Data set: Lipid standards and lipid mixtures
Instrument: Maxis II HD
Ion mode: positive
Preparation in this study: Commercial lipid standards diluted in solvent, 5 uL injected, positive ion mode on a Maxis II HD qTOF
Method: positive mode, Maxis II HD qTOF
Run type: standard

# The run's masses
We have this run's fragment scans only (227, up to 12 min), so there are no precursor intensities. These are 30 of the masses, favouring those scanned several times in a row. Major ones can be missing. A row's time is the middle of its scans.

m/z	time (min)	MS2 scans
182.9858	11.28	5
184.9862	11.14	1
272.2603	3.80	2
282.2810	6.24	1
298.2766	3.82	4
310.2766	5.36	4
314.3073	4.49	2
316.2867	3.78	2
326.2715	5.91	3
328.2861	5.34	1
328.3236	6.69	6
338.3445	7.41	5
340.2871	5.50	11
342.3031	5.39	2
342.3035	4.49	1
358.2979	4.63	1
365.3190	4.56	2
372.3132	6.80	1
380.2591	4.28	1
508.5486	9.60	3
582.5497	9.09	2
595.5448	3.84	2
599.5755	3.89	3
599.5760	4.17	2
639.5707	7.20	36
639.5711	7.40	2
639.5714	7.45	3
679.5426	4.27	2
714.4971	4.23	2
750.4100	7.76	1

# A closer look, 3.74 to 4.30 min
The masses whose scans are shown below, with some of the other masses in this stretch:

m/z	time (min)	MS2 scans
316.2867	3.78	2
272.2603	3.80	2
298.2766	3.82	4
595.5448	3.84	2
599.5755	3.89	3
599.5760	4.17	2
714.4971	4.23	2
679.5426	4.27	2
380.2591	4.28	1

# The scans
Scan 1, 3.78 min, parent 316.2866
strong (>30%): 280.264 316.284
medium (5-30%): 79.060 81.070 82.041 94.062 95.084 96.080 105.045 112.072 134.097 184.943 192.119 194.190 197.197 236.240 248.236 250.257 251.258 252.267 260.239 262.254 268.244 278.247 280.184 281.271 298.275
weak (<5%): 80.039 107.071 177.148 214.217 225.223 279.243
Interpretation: Ion formula C18H38NO3+; adduct and structure open.
Peaks:
- 81.070 = C6H9+
- 96.080 = C6H10N+
- 107.071 = C4H11O3+
- 134.097 = C9H12N+
- 177.148 = C9H21O3+
- 214.217 = C13H28NO+
- 225.223 = C15H29O+ (loss of C3H9NO2)
- 236.240 = C16H30N+
- 248.236 = C17H30N+
- 252.267 = C17H34N+ (loss of CH2O2 + H2O)
- 262.254 = C18H32N+ (loss of 3 H2O)
- 280.264 = C18H34NO+ (loss of 2 H2O)
- 298.275 = C18H36NO2+ (loss of H2O)
- 316.284 = C18H38NO3+ (precursor)

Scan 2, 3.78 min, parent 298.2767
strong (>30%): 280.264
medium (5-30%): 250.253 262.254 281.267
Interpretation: Ion formula C18H36NO2+; adduct and structure open.
Peaks:
- 250.253 = C17H32N+ (loss of CH4O2)
- 262.254 = C18H32N+ (loss of 2 H2O)
- 280.264 = C18H34NO+ (loss of H2O)

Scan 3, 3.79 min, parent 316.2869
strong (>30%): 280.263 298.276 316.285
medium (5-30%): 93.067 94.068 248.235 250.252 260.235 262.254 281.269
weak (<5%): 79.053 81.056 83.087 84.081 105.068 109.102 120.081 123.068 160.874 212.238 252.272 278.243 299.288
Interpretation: Likely formula C18H37NO3 ([M+H]+, ion C18H38NO3+).
Peaks:
- 79.053 = C6H7+
- 83.087 = C6H11+
- 84.081 = C5H10N+
- 109.102 = C8H13+
- 120.081 = C8H10N+
- 212.238 = C14H30N+
- 250.252 = C17H32N+
- 262.254 = C18H32N+ (loss of 3 H2O)
- 280.263 = C18H34NO+ (loss of 2 H2O)
- 298.276 = C18H36NO2+ (loss of H2O)
- 316.285 = C18H38NO3+ (precursor)
Ranked candidates for C18H37NO3 [M+H]+:
- 0.30 2-(hydroxymethyl)-5-tridecylpyrrolidine-3,4-diol, CCCCCCCCCCCCCC1NC(CO)C(O)C1O
- 0.04 CCCCCCCCCCCCC1CC(O)C(O)C(CO)N1 (in silico)
- 0.04 2-tridecylpiperidine-3,4,5-triol, CCCCCCCCCCCCCC1NCC(O)C(O)C1O
- 0.62 none of these

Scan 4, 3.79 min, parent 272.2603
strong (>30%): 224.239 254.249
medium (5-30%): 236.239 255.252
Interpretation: Tentatively the lipid SPB 16:1;O2 (C16H33NO2, [M+H]+).
Peaks:
- 224.239 = C15H30N+ (loss of CH4O2)
- 236.239 = C16H30N+ (loss of 2 H2O)
- 254.249 = C16H32NO+ (loss of H2O)

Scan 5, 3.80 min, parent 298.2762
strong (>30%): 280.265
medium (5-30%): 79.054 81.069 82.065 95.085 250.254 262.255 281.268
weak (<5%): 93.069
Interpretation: Appears at about the same time as scan 3, and the two masses fit one molecule, C18H37NO3, as [M+H]+ there and [M+H-H2O]+ here. So this ion is probably C18H36NO2+.
Peaks:
- 79.054 = C6H7+
- 81.069 = C6H9+
- 82.065 = C5H8N+
- 93.069 = C7H9+
- 95.085 = C7H11+
- 250.254 = C17H32N+ (loss of CH4O2)
- 262.255 = C18H32N+ (loss of 2 H2O)
- 280.265 = C18H34NO+ (loss of H2O)

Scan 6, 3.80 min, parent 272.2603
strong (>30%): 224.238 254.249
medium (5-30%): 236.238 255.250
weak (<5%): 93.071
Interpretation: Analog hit: SPB 18:1;O2 | [M+H]+ | delta -28.0313 | -C2H4. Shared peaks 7, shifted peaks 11. Likely C16H33NO2, observed as [M+H]+. Probably C2H4 fewer (chain two carbons shorter); the site is not known. The scaffold is a hypothesis.
Peaks:
- 93.071 = C7H9+
- 224.238 = C15H30N+ (loss of CH4O2)
- 236.238 = C16H30N+ (loss of 2 H2O)
- 254.249 = C16H32NO+ (loss of H2O)

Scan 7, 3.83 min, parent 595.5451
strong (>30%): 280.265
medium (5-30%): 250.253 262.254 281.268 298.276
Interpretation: Ion formula C36H71N2O4+; adduct and structure open.
Peaks:
- 250.253 = C17H32N+
- 262.254 = C18H32N+
- 280.265 = C18H34NO+
- 298.276 = C18H36NO2+

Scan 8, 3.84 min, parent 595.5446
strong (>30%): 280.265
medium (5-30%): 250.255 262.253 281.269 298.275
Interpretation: Ion formula C36H71N2O4+; adduct and structure open.
Peaks:
- 250.255 = C17H32N+
- 262.253 = C18H32N+
- 280.265 = C18H34NO+
- 298.275 = C18H36NO2+

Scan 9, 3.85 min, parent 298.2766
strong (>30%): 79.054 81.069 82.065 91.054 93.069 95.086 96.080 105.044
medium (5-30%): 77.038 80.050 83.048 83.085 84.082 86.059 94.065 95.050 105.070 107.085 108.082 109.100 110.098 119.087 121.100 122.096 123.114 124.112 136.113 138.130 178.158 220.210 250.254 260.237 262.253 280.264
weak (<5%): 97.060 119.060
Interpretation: Elutes with scan 3, and the two masses fit one molecule, C18H37NO3, as [M+H]+ there and [M+H-H2O]+ here. That would make the ion C18H36NO2+.
Peaks:
- 77.038 = C6H5+
- 79.054 = C6H7+
- 80.050 = C5H6N+
- 81.069 = C6H9+
- 82.065 = C5H8N+
- 83.048 = C5H7O+
- 83.085 = C6H11+
- 84.082 = C5H10N+
- 86.059 = C4H8NO+
- 91.054 = C7H7+
- 93.069 = C7H9+
- 94.065 = C6H8N+
- 95.086 = C7H11+
- 96.080 = C6H10N+
- 105.070 = C8H9+
- 107.085 = C8H11+
- 108.082 = C7H10N+
- 109.100 = C8H13+
- 110.098 = C7H12N+
- 119.087 = C9H11+
- 122.096 = C8H12N+
- 250.254 = C17H32N+ (loss of CH4O2)
- 262.253 = C18H32N+ (loss of 2 H2O)
- 280.264 = C18H34NO+ (loss of H2O)

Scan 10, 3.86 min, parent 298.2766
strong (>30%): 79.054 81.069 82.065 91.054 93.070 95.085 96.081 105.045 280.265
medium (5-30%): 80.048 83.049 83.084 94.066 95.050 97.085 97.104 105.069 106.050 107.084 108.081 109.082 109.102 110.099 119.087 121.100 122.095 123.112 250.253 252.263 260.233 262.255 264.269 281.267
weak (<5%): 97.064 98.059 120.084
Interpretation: Appears at about the same time as scan 3, and together they fit one molecule, C18H37NO3, as [M+H]+ there and [M+H-H2O]+ here. The ion is then C18H36NO2+.
Peaks:
- 79.054 = C6H7+
- 80.048 = C5H6N+
- 81.069 = C6H9+
- 82.065 = C5H8N+
- 83.049 = C5H7O+
- 91.054 = C7H7+
- 93.070 = C7H9+
- 94.066 = C6H8N+
- 95.050 = C6H7O+
- 95.085 = C7H11+
- 96.081 = C6H10N+
- 97.064 = C6H9O+
- 98.059 = C5H8NO+
- 105.069 = C8H9+
- 108.081 = C7H10N+
- 109.102 = C8H13+
- 119.087 = C9H11+
- 121.100 = C9H13+
- 122.095 = C8H12N+
- 250.253 = C17H32N+ (loss of CH4O2)
- 262.255 = C18H32N+ (loss of 2 H2O)
- 280.265 = C18H34NO+ (loss of H2O)

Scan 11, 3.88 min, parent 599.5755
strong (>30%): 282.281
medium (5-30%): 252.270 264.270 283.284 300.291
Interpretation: Ion formula C36H75N2O4+; adduct and structure open.
Peaks:
- 252.270 = C17H34N+
- 264.270 = C18H34N+
- 282.281 = C18H36NO+
- 300.291 = C18H38NO2+

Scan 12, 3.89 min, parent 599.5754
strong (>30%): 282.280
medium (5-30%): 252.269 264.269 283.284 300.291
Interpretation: Ion formula C36H75N2O4+; adduct and structure open.
Peaks:
- 252.269 = C17H34N+
- 264.269 = C18H34N+
- 282.280 = C18H36NO+
- 300.291 = C18H38NO2+

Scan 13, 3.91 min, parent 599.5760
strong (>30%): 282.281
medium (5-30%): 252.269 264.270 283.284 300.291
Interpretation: Ion formula C36H75N2O4+; adduct and structure open.
Peaks:
- 252.269 = C17H34N+
- 264.270 = C18H34N+
- 282.281 = C18H36NO+
- 300.291 = C18H38NO2+

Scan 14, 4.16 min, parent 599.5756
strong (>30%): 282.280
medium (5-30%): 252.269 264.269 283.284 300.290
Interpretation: Ion formula C36H75N2O4+; adduct and structure open.
Peaks:
- 252.269 = C17H34N+
- 264.269 = C18H34N+
- 282.280 = C18H36NO+
- 300.290 = C18H38NO2+

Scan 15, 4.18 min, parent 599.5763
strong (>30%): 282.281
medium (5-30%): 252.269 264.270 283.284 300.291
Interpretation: Ion formula C36H75N2O4+; adduct and structure open.
Peaks:
- 252.269 = C17H34N+
- 264.270 = C18H34N+
- 282.281 = C18H36NO+
- 300.291 = C18H38NO2+

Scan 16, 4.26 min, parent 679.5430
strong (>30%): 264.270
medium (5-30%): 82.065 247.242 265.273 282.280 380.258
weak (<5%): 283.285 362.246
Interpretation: Candidate ion formulas, none certain: C36H76N2O7P+ 0.27. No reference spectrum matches.

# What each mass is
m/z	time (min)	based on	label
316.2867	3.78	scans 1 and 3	probably C18H37NO3 [M+H]+
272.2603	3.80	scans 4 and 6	tentatively SPB 16:1;O2, C16H33NO2 [M+H]+
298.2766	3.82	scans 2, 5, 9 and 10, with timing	probably [M+H-H2O]+ of the molecule that gives 316.2867 (C18H37NO3)
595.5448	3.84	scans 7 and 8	C36H71N2O4+
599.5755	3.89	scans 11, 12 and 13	C36H75N2O4+
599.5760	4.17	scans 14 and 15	C36H75N2O4+
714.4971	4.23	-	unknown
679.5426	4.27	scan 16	unknown
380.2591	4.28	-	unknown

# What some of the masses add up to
- At 3.78 min, 2 masses probably come from one molecule, C18H37NO3: 316.2867 [M+H]+ and 298.2766 [M+H-H2O]+.